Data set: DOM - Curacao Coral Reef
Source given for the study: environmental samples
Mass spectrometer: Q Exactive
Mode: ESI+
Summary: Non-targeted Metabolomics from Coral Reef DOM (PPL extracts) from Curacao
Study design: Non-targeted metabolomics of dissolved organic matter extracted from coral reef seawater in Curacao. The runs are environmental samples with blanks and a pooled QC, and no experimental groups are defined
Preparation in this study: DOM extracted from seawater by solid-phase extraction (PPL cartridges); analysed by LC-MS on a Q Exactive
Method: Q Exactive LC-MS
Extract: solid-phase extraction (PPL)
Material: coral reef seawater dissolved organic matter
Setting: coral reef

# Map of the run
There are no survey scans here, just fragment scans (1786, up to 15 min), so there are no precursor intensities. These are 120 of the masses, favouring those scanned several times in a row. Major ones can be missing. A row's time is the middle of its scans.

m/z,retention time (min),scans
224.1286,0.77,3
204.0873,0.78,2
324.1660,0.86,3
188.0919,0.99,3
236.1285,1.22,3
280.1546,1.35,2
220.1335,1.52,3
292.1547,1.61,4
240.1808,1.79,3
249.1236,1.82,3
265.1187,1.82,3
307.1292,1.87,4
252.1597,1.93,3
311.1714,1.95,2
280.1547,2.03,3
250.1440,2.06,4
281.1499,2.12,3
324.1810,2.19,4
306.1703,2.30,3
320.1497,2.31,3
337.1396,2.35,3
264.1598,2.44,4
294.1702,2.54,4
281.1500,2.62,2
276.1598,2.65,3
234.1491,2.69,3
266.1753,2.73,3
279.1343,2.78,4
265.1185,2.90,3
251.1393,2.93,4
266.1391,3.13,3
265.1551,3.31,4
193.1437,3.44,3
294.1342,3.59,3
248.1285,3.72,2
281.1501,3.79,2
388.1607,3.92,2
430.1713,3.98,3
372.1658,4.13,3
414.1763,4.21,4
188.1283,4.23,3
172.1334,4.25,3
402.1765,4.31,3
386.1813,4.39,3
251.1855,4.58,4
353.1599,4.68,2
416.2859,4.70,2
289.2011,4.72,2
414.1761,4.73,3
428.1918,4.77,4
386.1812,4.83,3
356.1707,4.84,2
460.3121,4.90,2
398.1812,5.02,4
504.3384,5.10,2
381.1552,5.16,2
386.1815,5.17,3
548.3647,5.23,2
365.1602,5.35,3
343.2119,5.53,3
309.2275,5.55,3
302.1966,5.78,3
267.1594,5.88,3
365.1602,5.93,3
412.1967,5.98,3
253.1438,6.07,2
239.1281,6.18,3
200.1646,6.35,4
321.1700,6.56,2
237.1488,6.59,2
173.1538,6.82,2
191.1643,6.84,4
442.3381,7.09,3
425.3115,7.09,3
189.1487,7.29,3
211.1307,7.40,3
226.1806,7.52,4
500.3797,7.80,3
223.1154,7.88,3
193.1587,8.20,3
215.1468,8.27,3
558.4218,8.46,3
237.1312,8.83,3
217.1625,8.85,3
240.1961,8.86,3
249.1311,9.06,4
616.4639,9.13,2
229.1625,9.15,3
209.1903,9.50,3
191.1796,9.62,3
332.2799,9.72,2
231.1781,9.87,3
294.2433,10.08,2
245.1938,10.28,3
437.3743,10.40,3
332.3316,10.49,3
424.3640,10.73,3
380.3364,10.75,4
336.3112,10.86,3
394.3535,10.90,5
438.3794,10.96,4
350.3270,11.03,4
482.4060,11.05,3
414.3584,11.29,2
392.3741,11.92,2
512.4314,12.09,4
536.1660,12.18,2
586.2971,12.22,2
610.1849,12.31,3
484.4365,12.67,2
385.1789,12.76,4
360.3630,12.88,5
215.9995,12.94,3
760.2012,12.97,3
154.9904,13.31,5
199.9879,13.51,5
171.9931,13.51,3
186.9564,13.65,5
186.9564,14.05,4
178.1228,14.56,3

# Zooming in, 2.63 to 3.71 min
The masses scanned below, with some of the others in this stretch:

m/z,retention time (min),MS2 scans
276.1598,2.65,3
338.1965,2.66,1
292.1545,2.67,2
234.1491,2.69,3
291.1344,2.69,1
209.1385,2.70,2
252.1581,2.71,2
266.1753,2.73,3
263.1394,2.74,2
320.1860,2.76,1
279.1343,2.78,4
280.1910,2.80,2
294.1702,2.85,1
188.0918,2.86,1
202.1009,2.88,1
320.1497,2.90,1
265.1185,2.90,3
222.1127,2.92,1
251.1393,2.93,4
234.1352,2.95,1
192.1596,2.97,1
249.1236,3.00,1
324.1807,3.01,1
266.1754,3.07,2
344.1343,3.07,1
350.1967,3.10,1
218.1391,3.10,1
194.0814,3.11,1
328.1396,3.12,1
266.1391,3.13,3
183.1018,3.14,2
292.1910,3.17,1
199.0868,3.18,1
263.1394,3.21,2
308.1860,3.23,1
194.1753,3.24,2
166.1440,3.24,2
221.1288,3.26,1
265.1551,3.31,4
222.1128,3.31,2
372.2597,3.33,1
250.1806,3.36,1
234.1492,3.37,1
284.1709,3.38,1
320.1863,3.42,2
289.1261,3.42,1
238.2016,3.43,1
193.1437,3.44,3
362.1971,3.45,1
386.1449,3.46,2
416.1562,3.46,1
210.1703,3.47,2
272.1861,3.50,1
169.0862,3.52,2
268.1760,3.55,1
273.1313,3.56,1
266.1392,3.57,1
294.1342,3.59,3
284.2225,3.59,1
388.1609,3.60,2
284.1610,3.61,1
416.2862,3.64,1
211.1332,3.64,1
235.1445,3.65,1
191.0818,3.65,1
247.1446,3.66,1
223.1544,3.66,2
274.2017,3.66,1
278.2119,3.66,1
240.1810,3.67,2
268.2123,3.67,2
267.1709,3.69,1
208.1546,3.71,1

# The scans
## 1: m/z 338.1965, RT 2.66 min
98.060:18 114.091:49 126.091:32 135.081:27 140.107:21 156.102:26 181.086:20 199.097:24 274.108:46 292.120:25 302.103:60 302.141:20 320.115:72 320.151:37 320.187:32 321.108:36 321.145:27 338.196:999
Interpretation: Best ion formula, uncertain: C18H28NO5+. Another ion of the same compound would help confirm this.

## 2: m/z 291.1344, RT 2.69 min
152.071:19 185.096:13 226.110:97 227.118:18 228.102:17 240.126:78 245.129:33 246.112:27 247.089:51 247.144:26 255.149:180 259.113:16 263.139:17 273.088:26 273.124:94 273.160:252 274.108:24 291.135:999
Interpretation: Best ion formula, uncertain: C15H19N2O4+.

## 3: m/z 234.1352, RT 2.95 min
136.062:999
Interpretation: Ion C11H16N5O+, likely [M+H]+ of C11H15N5O; structure open. Class: Imidazopyrimidines.
Peak formulas, by exact mass:
- 136.062 C5H6N5+ loss of C6H10O
Chance of each structure for C11H15N5O [M+H]+:
- [(1R,3S)-3-(6-aminopurin-9-yl)cyclopentyl]methanol, Nc1ncnc2c1ncn2C1CCC(CO)C1 (0.18)
- other (0.82)

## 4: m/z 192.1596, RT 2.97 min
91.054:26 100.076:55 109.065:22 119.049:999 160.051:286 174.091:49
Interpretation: Best ion formula, uncertain: C9H22NO3+. Much of the strong signal is not assigned to this ion.

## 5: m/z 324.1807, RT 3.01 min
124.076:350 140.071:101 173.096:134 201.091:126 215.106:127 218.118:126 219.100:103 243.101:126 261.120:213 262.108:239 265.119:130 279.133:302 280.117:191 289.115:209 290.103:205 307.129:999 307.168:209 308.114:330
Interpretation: Best ion formula, uncertain: C17H26NO5+. Another ion of the same compound would help confirm this. Much of the strong signal is not assigned to this ion.

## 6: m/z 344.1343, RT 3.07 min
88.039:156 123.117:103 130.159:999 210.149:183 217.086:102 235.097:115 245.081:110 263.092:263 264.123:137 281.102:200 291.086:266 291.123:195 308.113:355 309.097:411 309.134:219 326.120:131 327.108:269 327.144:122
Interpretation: The ion is C15H22NO8+.
Peak formulas, by exact mass:
- 327.108 C15H19O8+ loss of NH3
- 309.097 C15H17O7+ loss of H2O + NH3
- 308.113 C15H18NO6+ loss of 2 H2O
- 291.086 C15H15O6+ loss of 2 H2O + NH3
- 281.102 C14H17O6+ loss of CH5NO2
- 264.123 C14H18NO4+ loss of CH4O4
- 263.092 C14H15O5+
- 245.081 C14H13O4+
- 235.097 C13H15O4+
- 217.086 C13H13O3+
- 210.149 C12H20NO2+
- 123.117 C9H15+
- 88.039 C3H6NO2+

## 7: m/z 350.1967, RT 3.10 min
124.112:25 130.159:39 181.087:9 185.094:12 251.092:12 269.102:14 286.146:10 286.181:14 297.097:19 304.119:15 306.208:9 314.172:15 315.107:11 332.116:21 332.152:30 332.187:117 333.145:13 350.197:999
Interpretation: Best ion formula, uncertain: C19H28NO5+.
Peak formulas, by exact mass:
- 350.197 C19H28NO5+ (precursor)
- 332.187 C19H26NO4+ loss of H2O
- 286.181 C18H24NO2+ loss of CH2O2 + H2O
- 251.092 C13H15O5+ loss of C6H13N
- 181.087 C10H13O3+
- 130.159 C8H20N+
- 124.112 C8H14N+

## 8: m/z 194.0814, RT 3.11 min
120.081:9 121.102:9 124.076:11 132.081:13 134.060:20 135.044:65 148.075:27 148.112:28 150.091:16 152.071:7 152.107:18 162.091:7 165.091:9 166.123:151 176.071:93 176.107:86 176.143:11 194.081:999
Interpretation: The ion is C10H12NO3+.

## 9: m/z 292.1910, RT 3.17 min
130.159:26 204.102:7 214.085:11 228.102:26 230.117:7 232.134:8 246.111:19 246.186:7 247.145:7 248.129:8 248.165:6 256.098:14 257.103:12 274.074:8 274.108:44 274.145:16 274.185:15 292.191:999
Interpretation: Best ion formula, uncertain: C17H26NO3+.

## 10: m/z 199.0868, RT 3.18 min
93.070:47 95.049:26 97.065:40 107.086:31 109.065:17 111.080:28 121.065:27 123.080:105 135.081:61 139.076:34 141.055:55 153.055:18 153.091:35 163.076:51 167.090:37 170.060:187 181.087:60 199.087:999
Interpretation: Ion C12H11N2O+, likely [M+H]+ of C12H10N2O; structure open.

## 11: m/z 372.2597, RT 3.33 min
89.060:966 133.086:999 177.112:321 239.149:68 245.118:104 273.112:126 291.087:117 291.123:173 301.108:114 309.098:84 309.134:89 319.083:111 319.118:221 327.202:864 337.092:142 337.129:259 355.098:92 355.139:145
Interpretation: Ion C16H38NO8+, likely [M+NH4]+ of C16H34O8; structure open. Class: Organooxygen compounds. This scan alone may not settle the call.
Peak formulas, by exact mass:
- 327.202 C14H31O8+ loss of C2H7N
- 239.149 C10H23O6+
- 177.112 C8H17O4+
- 133.086 C6H13O3+
- 89.060 C4H9O2+

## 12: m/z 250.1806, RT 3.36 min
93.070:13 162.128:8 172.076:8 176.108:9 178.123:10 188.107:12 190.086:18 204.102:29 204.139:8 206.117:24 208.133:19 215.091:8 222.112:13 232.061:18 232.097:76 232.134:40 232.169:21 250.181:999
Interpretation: Best ion formula, uncertain: C15H24NO2+.

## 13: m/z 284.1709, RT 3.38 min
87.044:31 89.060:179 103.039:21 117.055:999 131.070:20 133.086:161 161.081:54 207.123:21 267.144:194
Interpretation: Tentatively COC(=O)COCCOCCOCCOCCO (C11H22O7, [M+NH4]+).
Peak formulas, by exact mass:
- 267.144 C11H23O7+ loss of NH3
- 133.086 C6H13O3+
- 117.055 C5H9O3+
- 89.060 C4H9O2+
Chance of each structure for C11H22O7 [M+NH4]+:
- COC(=O)COCCOCCOCCOCCO (0.69)
- other (0.31)

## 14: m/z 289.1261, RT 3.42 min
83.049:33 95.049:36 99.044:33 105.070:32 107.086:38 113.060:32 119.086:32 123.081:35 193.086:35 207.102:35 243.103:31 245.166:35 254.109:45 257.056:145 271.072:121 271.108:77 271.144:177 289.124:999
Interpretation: Elutes with scan 13, and the two masses fit one molecule, C11H22O7, as [M+NH4]+ there and [M+Na]+ here. That would make the ion C11H22NaO7+.

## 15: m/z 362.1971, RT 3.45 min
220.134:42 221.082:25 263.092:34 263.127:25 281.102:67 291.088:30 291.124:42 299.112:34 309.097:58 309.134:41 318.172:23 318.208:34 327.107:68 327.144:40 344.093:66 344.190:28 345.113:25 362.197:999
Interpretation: Neutral losses: CO2 to 318.208.

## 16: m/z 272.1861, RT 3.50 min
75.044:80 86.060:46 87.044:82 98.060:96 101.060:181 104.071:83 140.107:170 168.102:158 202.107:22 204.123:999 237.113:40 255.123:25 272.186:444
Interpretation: Best ion formula, uncertain: C14H26NO4+.
Peak formulas, by exact mass:
- 272.186 C14H26NO4+ (precursor)
- 204.123 C9H18NO4+ loss of C5H8
- 168.102 C9H14NO2+
- 140.107 C8H14NO+
- 104.071 C4H10NO2+
- 101.060 C5H9O2+
- 98.060 C5H8NO+
- 87.044 C4H7O2+
- 86.060 C4H8NO+
- 75.044 C3H7O2+

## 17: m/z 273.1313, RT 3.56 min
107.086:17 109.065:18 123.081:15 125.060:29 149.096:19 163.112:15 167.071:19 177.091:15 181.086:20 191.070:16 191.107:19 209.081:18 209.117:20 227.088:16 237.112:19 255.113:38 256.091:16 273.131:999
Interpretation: Ion C11H22NaO6+, likely [M+Na]+ of C11H22O6; structure open. Another ion of the same compound would help confirm this.
Peak formulas, by exact mass:
- 273.131 C11H22NaO6+ (precursor)
- 227.088 C9H16NaO5+ loss of C2H6O
- 181.086 C10H13O3+
- 177.091 C11H13O2+
- 167.071 C9H11O3+
- 149.096 C10H13O+
- 125.060 C7H9O2+
- 123.081 C8H11O+
- 109.065 C7H9O+
- 107.086 C8H11+

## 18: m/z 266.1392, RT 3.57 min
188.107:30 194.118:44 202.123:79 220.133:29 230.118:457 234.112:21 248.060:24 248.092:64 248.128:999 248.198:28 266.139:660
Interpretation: The ion is C14H20NO4+.
Peak formulas, by exact mass:
- 266.139 C14H20NO4+ (precursor)
- 248.128 C14H18NO3+ loss of H2O
- 230.118 C14H16NO2+ loss of 2 H2O
- 202.123 C13H16NO+ loss of CH2O2 + H2O
- 194.118 C11H16NO2+ loss of C3H4O2

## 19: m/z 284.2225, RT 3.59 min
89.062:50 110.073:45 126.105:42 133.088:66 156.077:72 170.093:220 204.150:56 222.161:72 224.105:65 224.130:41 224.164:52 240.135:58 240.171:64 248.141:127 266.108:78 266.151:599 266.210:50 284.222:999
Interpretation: Unassigned.

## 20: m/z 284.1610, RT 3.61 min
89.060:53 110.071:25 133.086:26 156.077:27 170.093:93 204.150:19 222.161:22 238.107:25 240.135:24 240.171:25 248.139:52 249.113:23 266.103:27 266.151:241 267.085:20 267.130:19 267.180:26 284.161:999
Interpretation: Best ion formula, uncertain: C13H22N3O4+.
Peak formulas, by exact mass:
- 284.161 C13H22N3O4+ (precursor)
- 266.151 C13H20N3O3+ loss of H2O
- 248.139 C13H18N3O2+ loss of 2 H2O
- 240.171 C12H22N3O2+ loss of CO2
- 240.135 C11H18N3O3+ loss of C2H4O
- 238.107 C12H16NO4+ loss of CH6N2
- 204.150 C12H18N3+ loss of CH4O4
- 170.093 C7H12N3O2+
- 156.077 C6H10N3O2+
- 133.086 C6H13O3+
- 110.071 C5H8N3+
- 89.060 C4H9O2+

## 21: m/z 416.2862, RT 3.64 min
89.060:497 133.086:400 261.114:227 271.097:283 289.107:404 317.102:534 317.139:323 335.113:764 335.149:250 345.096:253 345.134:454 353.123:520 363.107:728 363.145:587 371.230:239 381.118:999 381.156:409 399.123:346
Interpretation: Best ion formula, uncertain: C18H42NO9+. Much of the strong signal is not assigned to this ion.

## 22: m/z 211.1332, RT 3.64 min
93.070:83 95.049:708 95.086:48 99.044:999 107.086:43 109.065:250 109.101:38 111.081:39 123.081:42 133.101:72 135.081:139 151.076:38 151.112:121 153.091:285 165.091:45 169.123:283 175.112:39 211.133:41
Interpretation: The ion is C12H19O3+.
Peak formulas, by exact mass:
- 211.133 C12H19O3+ (precursor)
- 169.123 C10H17O2+ loss of C2H2O
- 165.091 C10H13O2+ loss of C2H6O
- 153.091 C9H13O2+ loss of C3H6O
- 151.112 C10H15O+ loss of C2H4O2
- 135.081 C9H11O+ loss of C3H8O2
- 133.101 C10H13+ loss of C2H6O3
- 123.081 C8H11O+ loss of C4H8O2
- 109.065 C7H9O+
- 107.086 C8H11+
- 99.044 C5H7O2+
- 95.086 C7H11+
- 95.049 C6H7O+
- 93.070 C7H9+

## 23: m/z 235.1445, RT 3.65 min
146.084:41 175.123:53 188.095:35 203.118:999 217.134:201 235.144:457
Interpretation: The ion is C13H19N2O2+.
Peak formulas, by exact mass:
- 235.144 C13H19N2O2+ (precursor)
- 217.134 C13H17N2O+ loss of H2O
- 203.118 C12H15N2O+ loss of CH4O
- 175.123 C11H15N2+ loss of C2H4O2

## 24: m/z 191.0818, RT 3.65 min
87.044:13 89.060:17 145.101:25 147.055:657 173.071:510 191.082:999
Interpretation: Ion C10H11N2O2+, likely [M+H]+ of C10H10N2O2; structure open.
Peak formulas, by exact mass:
- 191.082 C10H11N2O2+ (precursor)
- 173.071 C10H9N2O+ loss of H2O
- 147.055 C8H7N2O+ loss of C2H4O
Chance of each structure for C10H10N2O2 [M+H]+:
- 3-(2-Hydroxyethyl)quinazolin-4(3H)-one, O=c1c2ccccc2ncn1CCO (0.10)
- 2-[(1S)-1-hydroxyethyl]-1H-quinazolin-4-one, CC(O)c1nc(O)c2ccccc2n1 (0.05)
- other (0.85)

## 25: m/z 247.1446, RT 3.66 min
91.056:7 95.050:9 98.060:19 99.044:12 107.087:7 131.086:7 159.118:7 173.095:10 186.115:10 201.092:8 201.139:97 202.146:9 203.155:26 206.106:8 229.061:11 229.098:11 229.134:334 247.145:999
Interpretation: The ion is C14H19N2O2+.
Peak formulas, by exact mass:
- 247.145 C14H19N2O2+ (precursor)
- 229.134 C14H17N2O+ loss of H2O
- 203.155 C13H19N2+ loss of CO2
- 201.139 C13H17N2+ loss of CH2O2
- 98.060 C5H8NO+

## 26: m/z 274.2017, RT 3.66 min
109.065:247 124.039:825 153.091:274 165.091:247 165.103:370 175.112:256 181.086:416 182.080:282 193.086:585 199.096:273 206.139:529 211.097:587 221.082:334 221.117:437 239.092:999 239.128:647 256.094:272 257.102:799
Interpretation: Best ion formula, uncertain: C14H28NO4+. The call may need more than this one scan.

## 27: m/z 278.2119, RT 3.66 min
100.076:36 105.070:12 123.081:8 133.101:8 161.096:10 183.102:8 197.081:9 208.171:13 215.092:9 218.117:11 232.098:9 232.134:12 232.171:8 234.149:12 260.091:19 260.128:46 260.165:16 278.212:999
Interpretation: Best ion formula, uncertain: C17H28NO2+. Another ion of the same compound would help confirm this.

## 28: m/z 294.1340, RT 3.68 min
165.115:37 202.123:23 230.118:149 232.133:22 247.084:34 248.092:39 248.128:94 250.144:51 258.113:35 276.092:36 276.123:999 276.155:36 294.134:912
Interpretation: Ion C15H20NO5+, likely [M+H]+ of C15H19NO5; structure open.
Peak formulas, by exact mass:
- 294.134 C15H20NO5+ (precursor)
- 276.123 C15H18NO4+ loss of H2O
- 250.144 C14H20NO3+ loss of CO2
- 248.128 C14H18NO3+ loss of CH2O2
- 230.118 C14H16NO2+ loss of CH2O2 + H2O

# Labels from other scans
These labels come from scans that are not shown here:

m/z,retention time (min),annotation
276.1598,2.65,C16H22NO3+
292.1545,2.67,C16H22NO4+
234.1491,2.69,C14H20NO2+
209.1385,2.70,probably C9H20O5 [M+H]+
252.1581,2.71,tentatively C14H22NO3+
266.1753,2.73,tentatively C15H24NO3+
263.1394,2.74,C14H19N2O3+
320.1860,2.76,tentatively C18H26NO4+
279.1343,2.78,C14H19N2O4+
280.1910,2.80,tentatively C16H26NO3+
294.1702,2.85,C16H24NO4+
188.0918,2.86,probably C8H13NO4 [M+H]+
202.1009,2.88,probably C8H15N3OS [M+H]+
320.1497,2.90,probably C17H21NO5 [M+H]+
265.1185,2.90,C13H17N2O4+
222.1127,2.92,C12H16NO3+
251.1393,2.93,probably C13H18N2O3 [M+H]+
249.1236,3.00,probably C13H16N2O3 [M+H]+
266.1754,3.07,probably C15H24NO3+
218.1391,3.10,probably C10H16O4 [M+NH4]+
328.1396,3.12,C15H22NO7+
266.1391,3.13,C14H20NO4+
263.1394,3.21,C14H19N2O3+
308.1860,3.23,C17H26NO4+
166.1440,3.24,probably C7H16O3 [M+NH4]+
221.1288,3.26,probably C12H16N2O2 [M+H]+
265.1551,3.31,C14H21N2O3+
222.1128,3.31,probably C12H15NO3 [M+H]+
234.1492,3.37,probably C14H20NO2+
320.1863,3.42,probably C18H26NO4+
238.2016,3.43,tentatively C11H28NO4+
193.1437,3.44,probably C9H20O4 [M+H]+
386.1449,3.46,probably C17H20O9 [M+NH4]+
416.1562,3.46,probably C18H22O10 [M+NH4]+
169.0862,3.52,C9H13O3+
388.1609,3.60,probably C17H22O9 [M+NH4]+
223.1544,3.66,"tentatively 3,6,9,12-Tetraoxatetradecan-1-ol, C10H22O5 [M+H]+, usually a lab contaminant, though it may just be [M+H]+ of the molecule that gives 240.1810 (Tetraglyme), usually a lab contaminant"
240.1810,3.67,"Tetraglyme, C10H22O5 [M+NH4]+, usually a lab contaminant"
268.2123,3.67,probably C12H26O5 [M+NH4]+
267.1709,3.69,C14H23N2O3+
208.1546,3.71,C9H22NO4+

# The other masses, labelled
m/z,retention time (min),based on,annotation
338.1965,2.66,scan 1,tentatively C18H28NO5+
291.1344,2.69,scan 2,tentatively C15H19N2O4+
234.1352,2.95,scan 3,probably C11H15N5O [M+H]+
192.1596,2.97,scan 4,tentatively C9H22NO3+ (the spectrum may be mixed)
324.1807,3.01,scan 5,tentatively C17H26NO5+ (the spectrum may be mixed)
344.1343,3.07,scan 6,C15H22NO8+
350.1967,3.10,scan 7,tentatively C19H28NO5+
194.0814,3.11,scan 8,probably C10H12NO3+
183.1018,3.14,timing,probably [M+H-H2O]+ of the molecule that gives 218.1391 (C10H16O4)
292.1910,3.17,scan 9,tentatively C17H26NO3+
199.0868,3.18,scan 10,probably C12H10N2O [M+H]+
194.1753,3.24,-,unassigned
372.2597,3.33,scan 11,probably C16H34O8 [M+NH4]+
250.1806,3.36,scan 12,tentatively C15H24NO2+
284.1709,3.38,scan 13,"tentatively COC(=O)COCCOCCOCCOCCO, C11H22O7 [M+NH4]+, usually a lab contaminant"
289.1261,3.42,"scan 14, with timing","probably [M+Na]+ of the molecule that gives 284.1709 (tentatively COC(=O)COCCOCCOCCOCCO), usually a lab contaminant"
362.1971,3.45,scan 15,unassigned
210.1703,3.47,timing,probably [M+NH4]+ of the molecule that gives 193.1437 (C9H20O4)
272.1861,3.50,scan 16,tentatively C14H26NO4+
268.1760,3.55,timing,probably [M+NH4]+ of the molecule that gives 273.1313 (C11H22O6)
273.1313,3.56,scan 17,probably C11H22O6 [M+Na]+
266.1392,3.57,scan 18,C14H20NO4+
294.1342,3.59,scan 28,probably C15H19NO5 [M+H]+
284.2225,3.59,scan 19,unassigned
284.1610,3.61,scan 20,tentatively C13H22N3O4+
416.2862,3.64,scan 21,tentatively C18H42NO9+ (the spectrum may be mixed)
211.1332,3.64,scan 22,C12H19O3+
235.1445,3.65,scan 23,C13H19N2O2+
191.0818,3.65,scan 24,probably C10H10N2O2 [M+H]+
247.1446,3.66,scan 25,C14H19N2O2+
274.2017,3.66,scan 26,tentatively C14H28NO4+
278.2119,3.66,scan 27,tentatively C17H28NO2+

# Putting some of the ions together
- At 3.10 min, 2 masses probably come from one molecule, C10H16O4: 218.1391 [M+NH4]+ and 183.1018 [M+H-H2O]+.
- At 3.38 min, 2 masses probably come from one molecule, tentatively COC(=O)COCCOCCOCCOCCO (C11H22O7), usually a lab contaminant: 284.1709 [M+NH4]+ and 289.1261 [M+Na]+.
- At 3.44 min, 2 masses probably come from one molecule, C9H20O4: 193.1437 [M+H]+ and 210.1703 [M+NH4]+.
- At 3.56 min, 2 masses probably come from one molecule, C11H22O6: 273.1313 [M+Na]+ and 268.1760 [M+NH4]+.